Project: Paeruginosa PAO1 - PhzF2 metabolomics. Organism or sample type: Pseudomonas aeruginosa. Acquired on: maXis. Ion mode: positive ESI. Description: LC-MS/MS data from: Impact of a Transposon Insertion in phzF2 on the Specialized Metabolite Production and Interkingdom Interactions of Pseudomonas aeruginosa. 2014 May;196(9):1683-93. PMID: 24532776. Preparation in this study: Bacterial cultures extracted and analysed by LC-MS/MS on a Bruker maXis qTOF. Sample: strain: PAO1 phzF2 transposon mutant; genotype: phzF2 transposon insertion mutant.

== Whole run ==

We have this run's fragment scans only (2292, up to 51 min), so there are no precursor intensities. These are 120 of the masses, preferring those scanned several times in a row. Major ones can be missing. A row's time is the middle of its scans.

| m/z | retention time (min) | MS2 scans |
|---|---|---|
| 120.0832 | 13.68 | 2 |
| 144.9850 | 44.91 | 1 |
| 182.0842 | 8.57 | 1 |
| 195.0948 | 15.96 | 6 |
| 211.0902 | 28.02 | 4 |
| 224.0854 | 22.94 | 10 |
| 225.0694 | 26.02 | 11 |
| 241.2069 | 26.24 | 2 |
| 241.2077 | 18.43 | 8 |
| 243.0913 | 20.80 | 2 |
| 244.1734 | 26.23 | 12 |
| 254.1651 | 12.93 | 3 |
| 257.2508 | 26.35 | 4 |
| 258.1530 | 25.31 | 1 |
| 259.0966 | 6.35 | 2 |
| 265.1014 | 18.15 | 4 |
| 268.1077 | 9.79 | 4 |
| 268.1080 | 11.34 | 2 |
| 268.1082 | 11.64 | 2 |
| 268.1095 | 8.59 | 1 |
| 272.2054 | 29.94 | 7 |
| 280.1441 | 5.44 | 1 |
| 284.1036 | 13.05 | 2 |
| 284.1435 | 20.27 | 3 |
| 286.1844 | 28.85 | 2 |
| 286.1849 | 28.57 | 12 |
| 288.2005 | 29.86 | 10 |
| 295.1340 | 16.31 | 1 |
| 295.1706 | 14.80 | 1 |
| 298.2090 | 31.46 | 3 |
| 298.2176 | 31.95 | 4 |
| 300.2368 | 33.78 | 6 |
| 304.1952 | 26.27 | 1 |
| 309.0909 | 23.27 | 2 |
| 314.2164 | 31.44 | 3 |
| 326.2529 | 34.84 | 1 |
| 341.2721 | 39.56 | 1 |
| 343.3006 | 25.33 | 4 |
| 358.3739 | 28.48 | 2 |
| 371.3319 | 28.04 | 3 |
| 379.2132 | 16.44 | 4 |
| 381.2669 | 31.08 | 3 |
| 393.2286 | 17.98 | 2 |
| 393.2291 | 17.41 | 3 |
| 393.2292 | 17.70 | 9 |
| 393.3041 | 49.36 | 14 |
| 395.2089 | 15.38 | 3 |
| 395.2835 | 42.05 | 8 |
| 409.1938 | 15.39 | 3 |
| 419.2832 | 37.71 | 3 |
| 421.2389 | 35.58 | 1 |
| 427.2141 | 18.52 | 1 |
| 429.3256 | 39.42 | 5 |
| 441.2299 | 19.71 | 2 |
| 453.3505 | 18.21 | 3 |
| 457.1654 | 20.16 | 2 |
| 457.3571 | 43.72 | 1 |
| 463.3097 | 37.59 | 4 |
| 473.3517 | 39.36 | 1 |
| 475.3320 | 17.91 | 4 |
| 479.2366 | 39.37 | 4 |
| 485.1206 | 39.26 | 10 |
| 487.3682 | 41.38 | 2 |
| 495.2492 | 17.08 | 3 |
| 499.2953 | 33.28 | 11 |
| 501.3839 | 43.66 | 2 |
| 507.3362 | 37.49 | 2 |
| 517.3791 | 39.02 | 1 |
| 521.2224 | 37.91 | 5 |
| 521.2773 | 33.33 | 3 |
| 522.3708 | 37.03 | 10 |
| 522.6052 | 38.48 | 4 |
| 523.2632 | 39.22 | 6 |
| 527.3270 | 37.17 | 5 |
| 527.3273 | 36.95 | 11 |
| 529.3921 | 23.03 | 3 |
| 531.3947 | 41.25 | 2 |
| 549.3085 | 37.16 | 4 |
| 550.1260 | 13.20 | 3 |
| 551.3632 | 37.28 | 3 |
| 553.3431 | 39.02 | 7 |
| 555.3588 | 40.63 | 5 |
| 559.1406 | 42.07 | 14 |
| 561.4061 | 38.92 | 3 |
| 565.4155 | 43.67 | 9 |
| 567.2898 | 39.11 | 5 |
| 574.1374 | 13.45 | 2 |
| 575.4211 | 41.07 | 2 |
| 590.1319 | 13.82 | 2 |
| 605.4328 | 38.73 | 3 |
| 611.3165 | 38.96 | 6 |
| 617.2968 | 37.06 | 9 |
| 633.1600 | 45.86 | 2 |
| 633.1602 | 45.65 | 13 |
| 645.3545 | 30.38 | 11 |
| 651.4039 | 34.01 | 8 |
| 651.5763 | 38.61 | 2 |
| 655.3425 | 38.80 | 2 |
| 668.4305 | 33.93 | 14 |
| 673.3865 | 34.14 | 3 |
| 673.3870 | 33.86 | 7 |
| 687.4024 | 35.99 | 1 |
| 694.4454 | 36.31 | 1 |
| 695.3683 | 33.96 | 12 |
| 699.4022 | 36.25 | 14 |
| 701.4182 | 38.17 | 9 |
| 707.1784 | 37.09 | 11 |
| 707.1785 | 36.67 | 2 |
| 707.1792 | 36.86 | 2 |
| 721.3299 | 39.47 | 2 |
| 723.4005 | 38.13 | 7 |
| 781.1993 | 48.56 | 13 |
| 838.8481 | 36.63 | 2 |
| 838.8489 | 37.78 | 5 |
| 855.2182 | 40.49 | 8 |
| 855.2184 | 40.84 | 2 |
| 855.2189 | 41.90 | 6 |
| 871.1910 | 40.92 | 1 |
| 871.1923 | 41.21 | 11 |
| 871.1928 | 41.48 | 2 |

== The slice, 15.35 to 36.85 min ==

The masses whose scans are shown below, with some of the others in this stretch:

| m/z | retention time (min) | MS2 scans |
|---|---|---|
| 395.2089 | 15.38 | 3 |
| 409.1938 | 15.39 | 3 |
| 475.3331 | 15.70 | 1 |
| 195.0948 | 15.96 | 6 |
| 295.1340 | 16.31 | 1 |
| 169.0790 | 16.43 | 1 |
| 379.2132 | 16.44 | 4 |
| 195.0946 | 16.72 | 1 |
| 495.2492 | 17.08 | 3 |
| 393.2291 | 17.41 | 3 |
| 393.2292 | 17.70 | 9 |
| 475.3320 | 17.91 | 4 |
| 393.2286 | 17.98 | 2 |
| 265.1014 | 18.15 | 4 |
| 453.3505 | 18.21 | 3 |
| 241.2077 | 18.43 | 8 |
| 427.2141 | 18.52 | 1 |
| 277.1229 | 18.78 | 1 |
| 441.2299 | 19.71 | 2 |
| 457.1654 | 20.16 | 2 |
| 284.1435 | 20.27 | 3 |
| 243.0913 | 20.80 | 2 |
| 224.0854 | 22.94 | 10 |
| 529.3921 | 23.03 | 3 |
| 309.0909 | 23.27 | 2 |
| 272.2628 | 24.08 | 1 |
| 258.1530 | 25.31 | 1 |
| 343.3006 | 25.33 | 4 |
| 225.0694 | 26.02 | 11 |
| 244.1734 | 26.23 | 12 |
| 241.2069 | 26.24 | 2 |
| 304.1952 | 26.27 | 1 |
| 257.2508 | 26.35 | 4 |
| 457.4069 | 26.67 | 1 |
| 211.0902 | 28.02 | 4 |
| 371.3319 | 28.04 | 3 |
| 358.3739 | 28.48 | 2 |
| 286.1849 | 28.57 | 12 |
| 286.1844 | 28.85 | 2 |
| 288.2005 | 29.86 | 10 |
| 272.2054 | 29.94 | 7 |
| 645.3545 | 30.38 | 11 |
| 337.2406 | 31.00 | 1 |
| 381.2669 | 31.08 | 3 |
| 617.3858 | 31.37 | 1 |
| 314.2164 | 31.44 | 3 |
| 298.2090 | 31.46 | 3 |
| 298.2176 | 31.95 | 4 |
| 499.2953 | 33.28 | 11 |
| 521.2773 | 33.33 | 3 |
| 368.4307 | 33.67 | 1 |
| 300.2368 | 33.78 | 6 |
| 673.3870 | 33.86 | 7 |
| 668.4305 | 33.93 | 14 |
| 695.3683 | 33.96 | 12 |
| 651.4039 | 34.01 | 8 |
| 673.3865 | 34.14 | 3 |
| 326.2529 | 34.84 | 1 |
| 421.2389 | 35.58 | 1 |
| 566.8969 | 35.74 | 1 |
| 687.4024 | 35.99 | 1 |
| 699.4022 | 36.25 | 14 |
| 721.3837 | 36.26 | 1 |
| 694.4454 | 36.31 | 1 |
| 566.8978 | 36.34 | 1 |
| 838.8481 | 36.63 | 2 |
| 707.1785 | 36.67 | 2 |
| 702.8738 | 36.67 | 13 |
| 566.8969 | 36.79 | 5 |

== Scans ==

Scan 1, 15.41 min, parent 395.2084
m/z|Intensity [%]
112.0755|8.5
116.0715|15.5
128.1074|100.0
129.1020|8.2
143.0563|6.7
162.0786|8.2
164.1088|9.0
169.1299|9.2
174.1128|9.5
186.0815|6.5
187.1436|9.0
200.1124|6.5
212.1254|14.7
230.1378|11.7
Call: Low-mass fragments fit 116.0715 C5H10NO2+.

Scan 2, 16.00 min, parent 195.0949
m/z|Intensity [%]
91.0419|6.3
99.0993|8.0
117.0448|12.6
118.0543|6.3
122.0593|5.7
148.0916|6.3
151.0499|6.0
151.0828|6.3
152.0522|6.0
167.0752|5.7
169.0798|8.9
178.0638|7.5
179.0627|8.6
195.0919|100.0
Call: Ion formula probably C13H11N2+. This scan alone may not settle the call.

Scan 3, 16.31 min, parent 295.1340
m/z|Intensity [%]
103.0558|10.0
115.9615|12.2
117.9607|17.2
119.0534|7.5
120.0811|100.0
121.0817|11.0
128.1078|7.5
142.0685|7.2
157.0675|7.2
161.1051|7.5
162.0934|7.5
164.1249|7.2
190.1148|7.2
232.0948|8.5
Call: Low-mass fragments fit 120.0811 C8H10N+.

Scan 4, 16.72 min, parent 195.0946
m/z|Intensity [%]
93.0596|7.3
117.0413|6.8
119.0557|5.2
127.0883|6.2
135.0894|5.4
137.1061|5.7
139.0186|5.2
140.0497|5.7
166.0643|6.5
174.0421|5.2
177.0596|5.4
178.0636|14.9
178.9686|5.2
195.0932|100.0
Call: Ion formula probably C13H11N2+. This scan alone may not settle the call.

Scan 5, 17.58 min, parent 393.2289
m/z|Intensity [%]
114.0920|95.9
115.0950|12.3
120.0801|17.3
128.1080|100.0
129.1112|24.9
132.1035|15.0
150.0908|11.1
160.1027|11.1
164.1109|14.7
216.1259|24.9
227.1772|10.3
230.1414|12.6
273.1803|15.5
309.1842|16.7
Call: Low-mass fragments fit 132.1035 C6H14NO2+.

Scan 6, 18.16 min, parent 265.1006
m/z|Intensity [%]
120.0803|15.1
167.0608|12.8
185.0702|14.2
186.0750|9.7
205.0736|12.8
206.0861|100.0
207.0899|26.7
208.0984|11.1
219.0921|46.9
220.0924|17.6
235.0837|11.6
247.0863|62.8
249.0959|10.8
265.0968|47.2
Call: Likely Perlolyrine, OCc1ccc(-c2nccc3c2[nH]c2ccccc23)o1 (C16H12N2O2, [M+H]+). Confidence 0.71.
Peak assignments: 265.0968 = C16H13N2O2+ (precursor) | 247.0863 = C16H11N2O+ loss of H2O | 219.0921 = C15H11N2+ loss of CH2O2 | 185.0702 = C11H9N2O+ loss of C5H4O | 167.0608 = C11H7N2+ (piece *c1nccc2c1[nH]c1ccccc12)
Structure candidates for C16H12N2O2 [M+H]+, most likely first: Perlolyrine, OCc1ccc(-c2nccc3c2[nH]c2ccccc23)o1 0.71 | something else 0.29

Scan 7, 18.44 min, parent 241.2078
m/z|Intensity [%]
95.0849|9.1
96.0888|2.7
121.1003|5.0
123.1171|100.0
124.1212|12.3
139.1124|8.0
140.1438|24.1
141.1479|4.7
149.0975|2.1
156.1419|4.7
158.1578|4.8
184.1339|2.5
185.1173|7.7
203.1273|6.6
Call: Unassigned.

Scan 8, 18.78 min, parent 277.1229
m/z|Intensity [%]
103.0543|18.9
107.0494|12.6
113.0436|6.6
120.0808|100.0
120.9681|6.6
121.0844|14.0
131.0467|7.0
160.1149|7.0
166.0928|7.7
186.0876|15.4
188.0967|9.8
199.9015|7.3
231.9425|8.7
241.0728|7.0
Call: C14H17N2O4+; most likely C14H16N2O4 as [M+H]+. No structure assigned. This scan alone may not settle the call. Confidence 0.78.
Peak assignments: 131.0467 = C4H7N2O3+ loss of C10H10O | 120.0808 = C8H10N+ loss of C6H7NO4 | 107.0494 = C7H7O+ loss of C7H10N2O3 | 103.0543 = C8H7+ loss of C6H10N2O4
Structure candidates for C14H18N2O5 [M+H-H2O]+, most likely first: Glutamylphenylalanine, NC(CCC(=O)NC(Cc1ccccc1)C(=O)O)C(=O)O 0.11 | something else 0.89

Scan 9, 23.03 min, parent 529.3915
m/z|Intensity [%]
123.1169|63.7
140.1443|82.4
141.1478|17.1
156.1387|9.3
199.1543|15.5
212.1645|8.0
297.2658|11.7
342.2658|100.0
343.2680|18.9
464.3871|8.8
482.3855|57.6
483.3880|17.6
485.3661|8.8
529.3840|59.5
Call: Ion formula probably C28H53N2O7+. Confidence 0.58.
Peak assignments: 529.3840 = C28H53N2O7+ (precursor) | 342.2658 = C19H36NO4+ loss of C9H17NO3 | 212.1645 = C12H22NO2+ | 156.1387 = C9H18NO+ | 140.1443 = C9H18N+ | 123.1169 = C9H15+

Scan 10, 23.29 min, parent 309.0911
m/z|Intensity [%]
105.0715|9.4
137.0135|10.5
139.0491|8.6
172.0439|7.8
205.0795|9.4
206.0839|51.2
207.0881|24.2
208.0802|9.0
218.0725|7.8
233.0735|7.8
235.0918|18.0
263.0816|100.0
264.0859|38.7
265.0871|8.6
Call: Likely Flazin, O=C(O)c1cc2c([nH]c3ccccc32)c(-c2ccc(CO)o2)n1 (C17H12N2O4, [M+H]+). Confidence 0.79. Likely class: Harmala alkaloids.
Peak assignments: 263.0816 = C16H11N2O2+ loss of CH2O2 | 233.0735 = C15H9N2O+ loss of C2H4O3 | 139.0491 = C6H7N2O2+ loss of C11H6O2
Structure candidates for C17H12N2O4 [M+H]+, most likely first: Flazin, O=C(O)c1cc2c([nH]c3ccccc32)c(-c2ccc(CO)o2)n1 0.79 | something else 0.21

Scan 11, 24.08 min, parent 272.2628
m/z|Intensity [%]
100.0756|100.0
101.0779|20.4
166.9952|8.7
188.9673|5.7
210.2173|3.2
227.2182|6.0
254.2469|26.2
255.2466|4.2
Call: C16H34NO2+; most likely C16H33NO2 as [M+H]+. No structure assigned. This scan alone may not settle the call. Confidence 0.75.
Peak assignments: 254.2469 = C16H32NO+ loss of H2O | 100.0756 = C5H10NO+ loss of C11H24O
Structure candidates for C16H33NO2 [M+H]+, most likely first: 4-dodecyl-4-oxidomorpholin-4-ium, CCCCCCCCCCCC[N+]1([O-])CCOCC1 0.17 | something else 0.83

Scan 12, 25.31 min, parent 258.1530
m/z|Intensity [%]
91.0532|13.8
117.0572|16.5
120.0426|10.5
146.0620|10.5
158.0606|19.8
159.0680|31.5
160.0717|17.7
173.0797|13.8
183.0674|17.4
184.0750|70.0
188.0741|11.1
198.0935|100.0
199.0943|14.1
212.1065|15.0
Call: Candidate ion formulas, none certain: C16H20NO2+, score 0.50. Top candidate: [M+H]+ of C16H19NO2. Assuming C16H20NO2+: assigned product ions: 212.1065 C14H14NO+, 198.0935 C13H12NO+, 184.0750 C12H10NO+, 158.0606 C10H8NO+, 91.0532 C7H7+.

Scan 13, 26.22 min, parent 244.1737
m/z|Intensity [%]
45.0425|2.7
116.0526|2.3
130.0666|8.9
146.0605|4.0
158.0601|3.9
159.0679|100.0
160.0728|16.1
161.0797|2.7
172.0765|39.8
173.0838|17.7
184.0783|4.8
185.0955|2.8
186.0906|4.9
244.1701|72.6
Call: Likely HHQ, CCCCCCCc1cc(=O)c2ccccc2[nH]1 (C16H21NO, [M+H]+). This scan alone may not settle the call. Confidence 0.74.
Peak assignments: 244.1701 = C16H22NO+ (precursor) | 186.0906 = C12H12NO+ (piece *CCCc1cc(=O)c2ccccc2[nH]1) | 172.0765 = C11H10NO+ (piece *CCc1cc(=O)c2ccccc2[nH]1) | 146.0605 = C9H8NO+ (piece *c1cc(=O)c2ccccc2[nH]1) | 130.0666 = C9H8N+ loss of C7H14O
Structure candidates for C16H21NO [M+H]+, most likely first: HHQ, CCCCCCCc1cc(=O)c2ccccc2[nH]1 0.74 | something else 0.26

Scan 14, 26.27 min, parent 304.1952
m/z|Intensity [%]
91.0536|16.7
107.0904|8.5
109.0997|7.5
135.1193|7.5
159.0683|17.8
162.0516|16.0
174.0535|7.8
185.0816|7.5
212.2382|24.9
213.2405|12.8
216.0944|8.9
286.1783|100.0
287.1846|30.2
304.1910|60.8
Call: Ion formula C18H26NO3+; adduct and structure open. This scan alone may not settle the call. Confidence 0.93.
Peak assignments: 304.1910 = C18H26NO3+ (precursor) | 286.1783 = C18H24NO2+ loss of H2O | 174.0535 = C10H8NO2+ loss of C8H18O | 109.0997 = C8H13+ loss of C10H13NO3 | 91.0536 = C7H7+

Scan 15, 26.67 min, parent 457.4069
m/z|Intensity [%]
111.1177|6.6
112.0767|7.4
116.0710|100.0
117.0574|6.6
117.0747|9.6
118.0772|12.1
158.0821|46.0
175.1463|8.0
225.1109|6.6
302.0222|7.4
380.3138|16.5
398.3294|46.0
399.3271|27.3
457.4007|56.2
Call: Ion formula probably C26H53N2O4+. This scan alone may not settle the call. Confidence 0.71.
Peak assignments: 457.4007 = C26H53N2O4+ (precursor) | 398.3294 = C23H44NO4+ loss of C3H9N | 380.3138 = C23H42NO3+ | 225.1109 = C12H17O4+ | 158.0821 = C7H12NO3+ | 116.0710 = C5H10NO2+ | 112.0767 = C6H10NO+ | 111.1177 = C8H15+

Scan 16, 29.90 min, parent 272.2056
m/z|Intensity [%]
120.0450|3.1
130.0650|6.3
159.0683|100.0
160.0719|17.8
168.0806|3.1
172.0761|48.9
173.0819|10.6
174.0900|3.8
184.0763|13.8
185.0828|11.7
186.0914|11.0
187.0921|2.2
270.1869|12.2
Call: [M+H]+ of C18H25NO; best candidate, uncertain: 2-Nonylquinolin-4(1h)-One, CCCCCCCCCc1cc(=O)c2ccccc2[nH]1. Confidence 0.65.
Peak assignments: 186.0914 = C12H12NO+ loss of C6H14 | 172.0761 = C11H10NO+ loss of C7H16 | 130.0650 = C9H8N+ loss of C9H18O
Structure candidates for C18H25NO [M+H]+, most likely first: 2-Nonylquinolin-4(1h)-One, CCCCCCCCCc1cc(=O)c2ccccc2[nH]1 0.65 | 3-methyl-2-octyl-1H-quinolin-4-one, CCCCCCCCc1[nH]c2ccccc2c(=O)c1C 0.04 | something else 0.31

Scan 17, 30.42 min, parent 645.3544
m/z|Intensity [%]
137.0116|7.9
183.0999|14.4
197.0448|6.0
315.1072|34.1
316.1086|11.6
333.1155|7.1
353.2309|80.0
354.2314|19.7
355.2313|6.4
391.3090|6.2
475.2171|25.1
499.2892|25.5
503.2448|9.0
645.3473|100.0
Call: C30H54NaO13+; most likely C30H54O13 as [M+Na]+. No structure assigned. Confidence 0.78.
Peak assignments: 645.3473 = C30H54NaO13+ (precursor) | 499.2892 = C24H44NaO9+ loss of C6H10O4 | 391.3090 = C21H43O6+ | 355.2313 = C16H35O8+ | 197.0448 = C9H9O5+
Structure candidates for C30H54O13 [M+Na]+, most likely first: CCCCCCCC(CC(=O)O)OC(=O)CC(CCCCC)OC1OC(C)C(O)C(O)C1OC1OC(C)C(O)C(O)C1O 0.39 | CCCCCCCC(CC(=O)OC(CCCCC)CC(=O)O)OC1OC(C)C(O)C(O)C1OC1OC(C)C(O)C(O)C1O 0.05 | something else 0.56

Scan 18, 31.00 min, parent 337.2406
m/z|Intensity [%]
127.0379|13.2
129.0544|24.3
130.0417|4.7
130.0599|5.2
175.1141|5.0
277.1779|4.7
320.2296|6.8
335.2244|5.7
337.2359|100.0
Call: Ion formula probably C20H33O4+. Confidence 0.68.
Peak assignments: 337.2359 = C20H33O4+ (precursor) | 277.1779 = C17H25O3+ loss of C3H8O | 129.0544 = C6H9O3+ | 127.0379 = C6H7O3+

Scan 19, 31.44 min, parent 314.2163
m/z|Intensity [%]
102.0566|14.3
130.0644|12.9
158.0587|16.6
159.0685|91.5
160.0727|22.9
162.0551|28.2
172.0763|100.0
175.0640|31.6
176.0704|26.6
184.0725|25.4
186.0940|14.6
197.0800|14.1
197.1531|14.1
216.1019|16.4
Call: C20H28NO2+; most likely C20H27NO2 as [M+H]+. No structure assigned. Confidence 0.90.
Peak assignments: 216.1019 = C13H14NO2+ loss of C7H14 | 197.1531 = C12H21O2+ loss of C8H7N | 176.0704 = C10H10NO2+ loss of C10H18 | 172.0763 = C11H10NO+ loss of C9H18O | 162.0551 = C9H8NO2+ loss of C11H20 | 158.0587 = C10H8NO+ loss of C10H20O | 130.0644 = C9H8N+ loss of C11H20O2 | 102.0566 = C4H8NO2+

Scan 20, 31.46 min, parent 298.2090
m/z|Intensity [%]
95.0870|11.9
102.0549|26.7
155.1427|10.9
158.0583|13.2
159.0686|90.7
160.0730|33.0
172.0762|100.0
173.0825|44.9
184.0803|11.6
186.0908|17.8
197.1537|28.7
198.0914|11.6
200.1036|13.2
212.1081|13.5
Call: Low-mass fragments fit 102.0549 C4H8NO2+, 95.0870 C7H11+.

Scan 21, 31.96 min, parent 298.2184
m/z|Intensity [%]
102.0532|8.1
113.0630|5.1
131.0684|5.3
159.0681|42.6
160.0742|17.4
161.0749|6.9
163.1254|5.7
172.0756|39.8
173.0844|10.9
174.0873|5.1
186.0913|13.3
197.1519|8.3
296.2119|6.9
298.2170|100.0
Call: C20H28NO+; most likely C20H27NO as [M+H]+. No structure assigned. Confidence 0.98.
Peak assignments: 186.0913 = C12H12NO+ loss of C8H16 | 172.0756 = C11H10NO+ loss of C9H18
Structure candidates for C20H27NO [M+H]+, most likely first: 2-undec-3-enyl-1H-quinolin-4-one, CCCCCCCC=CCCc1cc(=O)c2ccccc2[nH]1 0.16 | 3-ethyl-2-non-2-enyl-1H-quinolin-4-one, CCCCCCC=CCc1[nH]c2ccccc2c(=O)c1CC 0.06 | 2-[(Z)-undec-4-enyl]-1H-quinolin-4-one, CCCCCCC=CCCCc1cc(=O)c2ccccc2[nH]1 0.05 | something else 0.73

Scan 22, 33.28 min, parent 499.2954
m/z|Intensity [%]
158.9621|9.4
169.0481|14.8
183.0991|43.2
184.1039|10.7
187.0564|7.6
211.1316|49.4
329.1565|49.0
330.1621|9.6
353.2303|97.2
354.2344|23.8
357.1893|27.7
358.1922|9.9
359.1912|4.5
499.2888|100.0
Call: [M+Na]+ of C24H44O9; a weak lead is CCCCCCCC(CC(=O)O)OC(=O)CC(CCCCC)OC1OC(C)C(O)C(O)C1O or something close to it. Confidence 0.52. Likely class: Fatty Acyls.
Peak assignments: 499.2888 = C24H44NaO9+ (precursor) | 353.2303 = C18H34NaO5+ loss of C6H10O4 | 187.0564 = C6H12NaO5+ | 183.0991 = C8H16NaO3+
Structure candidates for C24H44O9 [M+Na]+, most likely first: CCCCCCCC(CC(=O)O)OC(=O)CC(CCCCC)OC1OC(C)C(O)C(O)C1O 0.14 | CCCCCCCC(CC(=O)OC(CCCCC)CC(=O)O)OC1OC(C)C(O)C(O)C1O (in silico) 0.05 | something else 0.81

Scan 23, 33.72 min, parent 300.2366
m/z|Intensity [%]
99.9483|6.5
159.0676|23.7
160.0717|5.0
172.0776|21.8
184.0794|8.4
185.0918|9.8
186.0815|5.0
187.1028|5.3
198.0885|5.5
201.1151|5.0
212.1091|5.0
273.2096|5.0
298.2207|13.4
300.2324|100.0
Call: Ion formula C20H30NO+; adduct and structure open. This scan alone may not settle the call.

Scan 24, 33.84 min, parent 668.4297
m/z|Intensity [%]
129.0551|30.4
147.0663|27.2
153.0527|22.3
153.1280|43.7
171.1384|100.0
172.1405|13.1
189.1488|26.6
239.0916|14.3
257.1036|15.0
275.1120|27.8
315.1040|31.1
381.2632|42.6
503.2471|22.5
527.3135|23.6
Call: C32H62NO13+; most likely C32H58O13 as [M+NH4]+. No structure assigned. Confidence 0.89.
Peak assignments: 275.1120 = C12H19O7+ | 257.1036 = C12H17O6+ | 239.0916 = C12H15O5+ | 189.1488 = C10H21O3+ | 171.1384 = C10H19O2+ | 153.1280 = C10H17O+ | 147.0663 = C6H11O4+ | 129.0551 = C6H9O3+
Structure candidates for C32H58O13 [M+NH4]+, most likely first: Rha-Rha-C10-C10, CCCCCCCC(CC(=O)O)OC(=O)CC(CCCCCCC)OC1OC(C)C(O)C(O)C1OC1OC(C)C(O)C(O)C1O 0.47 | CCCCCCCC(CC(=O)O)OC(=O)CC(CCCCCCC)OC1OC(C)C(O)C(OC2OC(C)C(O)C(O)C2O)C1O 0.12 | something else 0.41

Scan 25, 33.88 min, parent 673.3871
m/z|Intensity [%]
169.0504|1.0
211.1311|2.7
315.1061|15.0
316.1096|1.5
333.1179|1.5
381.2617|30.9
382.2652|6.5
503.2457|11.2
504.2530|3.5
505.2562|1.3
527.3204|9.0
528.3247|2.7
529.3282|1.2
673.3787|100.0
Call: Appears at about the same time as scan 24, and the two masses fit one molecule, C32H58O13, as [M+NH4]+ there and [M+Na]+ here. [M+Na]+ of C32H58O13; a weak lead is Rha-Rha-C10-C10, CCCCCCCC(CC(=O)O)OC(=O)CC(CCCCCCC)OC1OC(C)C(O)C(O)C1OC1OC(C)C(O)C(O)C1O or something close to it. Confidence 0.67.
Peak assignments: 673.3787 = C32H58NaO13+ (precursor) | 527.3204 = C26H48NaO9+ loss of C6H10O4

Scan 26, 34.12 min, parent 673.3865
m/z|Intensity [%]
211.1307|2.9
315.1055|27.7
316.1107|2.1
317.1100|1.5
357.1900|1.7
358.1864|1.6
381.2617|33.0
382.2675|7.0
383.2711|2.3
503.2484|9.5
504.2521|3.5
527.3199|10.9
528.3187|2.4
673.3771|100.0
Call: [M+Na]+ of C32H58O13; a weak lead is Rha-Rha-C10-C10, CCCCCCCC(CC(=O)O)OC(=O)CC(CCCCCCC)OC1OC(C)C(O)C(O)C1OC1OC(C)C(O)C(O)C1O or something close to it. Confidence 0.65. Likely class: Fatty Acyls.
Peak assignments: 673.3771 = C32H58NaO13+ (precursor) | 527.3199 = C26H48NaO9+ loss of C6H10O4 | 211.1307 = C10H20NaO3+

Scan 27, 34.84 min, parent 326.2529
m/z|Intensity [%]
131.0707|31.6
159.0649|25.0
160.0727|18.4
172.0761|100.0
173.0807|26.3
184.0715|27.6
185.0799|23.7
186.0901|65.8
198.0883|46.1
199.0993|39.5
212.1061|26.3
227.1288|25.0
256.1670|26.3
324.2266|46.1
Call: Ion formula C22H32NO+; adduct and structure open. This scan alone may not settle the call.

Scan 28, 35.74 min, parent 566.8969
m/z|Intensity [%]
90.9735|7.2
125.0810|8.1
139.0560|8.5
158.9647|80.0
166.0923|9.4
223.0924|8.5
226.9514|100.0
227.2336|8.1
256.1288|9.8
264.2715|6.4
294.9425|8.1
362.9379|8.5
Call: Likely inorganic or metal-containing ion. Confidence 0.80.

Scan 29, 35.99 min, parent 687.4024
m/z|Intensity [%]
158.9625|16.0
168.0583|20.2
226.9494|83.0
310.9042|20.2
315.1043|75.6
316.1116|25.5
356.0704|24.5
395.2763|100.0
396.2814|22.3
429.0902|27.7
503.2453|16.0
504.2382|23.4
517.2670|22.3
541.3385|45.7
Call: Ion formula probably C33H60NaO13+. This scan alone may not settle the call. Confidence 0.59.

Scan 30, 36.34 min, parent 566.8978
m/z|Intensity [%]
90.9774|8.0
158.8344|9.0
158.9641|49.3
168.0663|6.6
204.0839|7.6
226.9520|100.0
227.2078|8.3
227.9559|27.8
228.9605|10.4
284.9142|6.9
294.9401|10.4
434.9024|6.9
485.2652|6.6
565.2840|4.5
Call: Likely inorganic or metal-containing ion. Confidence 0.80.

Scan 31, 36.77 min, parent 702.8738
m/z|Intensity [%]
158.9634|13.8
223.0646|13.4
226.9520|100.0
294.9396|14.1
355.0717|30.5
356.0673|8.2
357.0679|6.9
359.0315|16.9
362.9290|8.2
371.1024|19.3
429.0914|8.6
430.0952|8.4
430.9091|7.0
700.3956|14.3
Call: Likely salt cluster ion: C10H10O20Na11+. Confidence 0.68.

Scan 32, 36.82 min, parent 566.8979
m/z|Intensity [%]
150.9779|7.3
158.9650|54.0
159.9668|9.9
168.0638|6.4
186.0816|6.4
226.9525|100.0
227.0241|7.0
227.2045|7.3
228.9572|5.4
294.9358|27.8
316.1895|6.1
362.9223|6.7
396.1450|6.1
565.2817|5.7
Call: Likely inorganic or metal-containing ion. Confidence 0.80.

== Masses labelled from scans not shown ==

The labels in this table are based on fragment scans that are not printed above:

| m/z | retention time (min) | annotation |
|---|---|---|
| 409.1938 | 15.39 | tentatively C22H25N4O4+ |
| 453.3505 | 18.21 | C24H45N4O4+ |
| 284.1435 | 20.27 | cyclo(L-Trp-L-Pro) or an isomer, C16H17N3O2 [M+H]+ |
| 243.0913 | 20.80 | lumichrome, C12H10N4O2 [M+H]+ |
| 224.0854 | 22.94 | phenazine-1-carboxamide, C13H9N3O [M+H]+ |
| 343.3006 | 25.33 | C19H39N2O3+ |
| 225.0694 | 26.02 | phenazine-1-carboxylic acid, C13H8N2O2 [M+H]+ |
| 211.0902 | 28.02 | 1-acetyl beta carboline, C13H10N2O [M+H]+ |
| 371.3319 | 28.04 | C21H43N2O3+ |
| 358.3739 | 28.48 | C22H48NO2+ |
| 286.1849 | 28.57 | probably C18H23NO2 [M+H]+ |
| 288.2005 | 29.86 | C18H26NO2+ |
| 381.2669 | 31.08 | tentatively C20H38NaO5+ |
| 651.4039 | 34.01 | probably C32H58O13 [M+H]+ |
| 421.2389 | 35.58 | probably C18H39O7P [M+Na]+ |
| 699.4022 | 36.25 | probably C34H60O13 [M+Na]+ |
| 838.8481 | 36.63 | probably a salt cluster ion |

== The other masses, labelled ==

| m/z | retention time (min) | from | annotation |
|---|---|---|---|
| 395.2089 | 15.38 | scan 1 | unassigned |
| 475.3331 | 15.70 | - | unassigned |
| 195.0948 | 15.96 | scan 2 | tentatively C13H11N2+ |
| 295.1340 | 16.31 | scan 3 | unassigned |
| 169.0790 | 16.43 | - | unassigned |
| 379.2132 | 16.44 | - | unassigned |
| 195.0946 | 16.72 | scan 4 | tentatively C13H11N2+ |
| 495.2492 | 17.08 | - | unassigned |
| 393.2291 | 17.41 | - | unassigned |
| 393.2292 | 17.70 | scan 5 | unassigned |
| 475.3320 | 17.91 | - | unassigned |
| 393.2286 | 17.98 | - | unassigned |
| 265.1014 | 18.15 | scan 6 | likely Perlolyrine, C16H12N2O2 [M+H]+ |
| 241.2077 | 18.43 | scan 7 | unassigned |
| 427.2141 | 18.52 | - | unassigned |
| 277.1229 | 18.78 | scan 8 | probably C14H16N2O4 [M+H]+ |
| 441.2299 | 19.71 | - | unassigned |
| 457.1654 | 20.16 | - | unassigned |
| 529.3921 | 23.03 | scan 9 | tentatively C28H53N2O7+ |
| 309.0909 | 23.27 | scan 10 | likely Flazin, C17H12N2O4 [M+H]+ |
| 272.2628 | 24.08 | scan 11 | probably C16H33NO2 [M+H]+ |
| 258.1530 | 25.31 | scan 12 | unassigned |
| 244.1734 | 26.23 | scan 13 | likely HHQ, C16H21NO [M+H]+ |
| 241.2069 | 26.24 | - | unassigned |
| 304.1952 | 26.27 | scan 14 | probably C18H26NO3+ |
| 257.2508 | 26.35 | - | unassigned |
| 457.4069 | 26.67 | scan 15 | tentatively C26H53N2O4+ |
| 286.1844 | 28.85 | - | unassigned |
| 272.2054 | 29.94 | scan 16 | tentatively 2-Nonylquinolin-4(1h)-One, C18H25NO [M+H]+ |
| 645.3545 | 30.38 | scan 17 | probably C30H54O13 [M+Na]+ |
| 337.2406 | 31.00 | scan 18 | tentatively C20H33O4+ |
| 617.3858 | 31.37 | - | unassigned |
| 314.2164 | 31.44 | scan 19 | probably C20H27NO2 [M+H]+ |
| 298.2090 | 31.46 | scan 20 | unassigned |
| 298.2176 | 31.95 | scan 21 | probably C20H27NO [M+H]+ |
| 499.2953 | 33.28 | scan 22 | tentatively CCCCCCCC(CC(=O)O)OC(=O)CC(CCCCC)OC1OC(C)C(O)C(O)C1O or an isomer, C24H44O9 [M+Na]+ |
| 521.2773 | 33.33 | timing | probably [M+2Na-H]+ of the molecule that gives 499.2953 (C24H44O9) |
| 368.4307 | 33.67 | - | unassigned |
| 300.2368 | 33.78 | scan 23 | probably C20H30NO+ |
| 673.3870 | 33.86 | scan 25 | tentatively Rha-Rha-C10-C10 or an isomer, C32H58O13 [M+Na]+ |
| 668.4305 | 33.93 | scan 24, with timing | probably [M+NH4]+ of the molecule that gives 673.3870 (tentatively Rha-Rha-C10-C10 or an isomer) |
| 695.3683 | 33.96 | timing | probably [M+2Na-H]+ of the molecule that gives 651.4039 (C32H58O13) |
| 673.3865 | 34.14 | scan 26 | tentatively Rha-Rha-C10-C10 or an isomer, C32H58O13 [M+Na]+ |
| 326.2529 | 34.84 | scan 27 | probably C22H32NO+ |
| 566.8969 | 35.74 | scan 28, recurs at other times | probably an inorganic or metal-containing ion (perhaps background, or a peak's tail) |
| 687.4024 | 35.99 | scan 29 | tentatively C33H60NaO13+ |
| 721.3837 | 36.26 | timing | probably [M+2Na-H]+ of the molecule that gives 699.4022 (C34H60O13) |
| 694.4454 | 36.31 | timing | probably [M+NH4]+ of the molecule that gives 699.4022 (C34H60O13) |
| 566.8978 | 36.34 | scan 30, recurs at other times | probably an inorganic or metal-containing ion (perhaps background, or a peak's tail) |
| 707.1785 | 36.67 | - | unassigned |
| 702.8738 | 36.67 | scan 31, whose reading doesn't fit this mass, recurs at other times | unassigned (perhaps background, or a peak's tail) |
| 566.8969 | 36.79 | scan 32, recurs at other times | probably an inorganic or metal-containing ion (perhaps background, or a peak's tail) |

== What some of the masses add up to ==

- At 33.28 min, 2 masses probably come from one molecule, tentatively CCCCCCCC(CC(=O)O)OC(=O)CC(CCCCC)OC1OC(C)C(O)C(O)C1O or an isomer (C24H44O9): 499.2953 [M+Na]+ and 521.2773 [M+2Na-H]+.
- At 33.86 min, 2 masses probably come from one molecule, tentatively Rha-Rha-C10-C10 or an isomer (C32H58O13): 673.3870 [M+Na]+ and 668.4305 [M+NH4]+.
- At 34.01 min, 2 masses probably come from one molecule, C32H58O13: 651.4039 [M+H]+ and 695.3683 [M+2Na-H]+.
- At 36.25 min, 3 masses probably come from one molecule, C34H60O13: 699.4022 [M+Na]+, 694.4454 [M+NH4]+ and 721.3837 [M+2Na-H]+.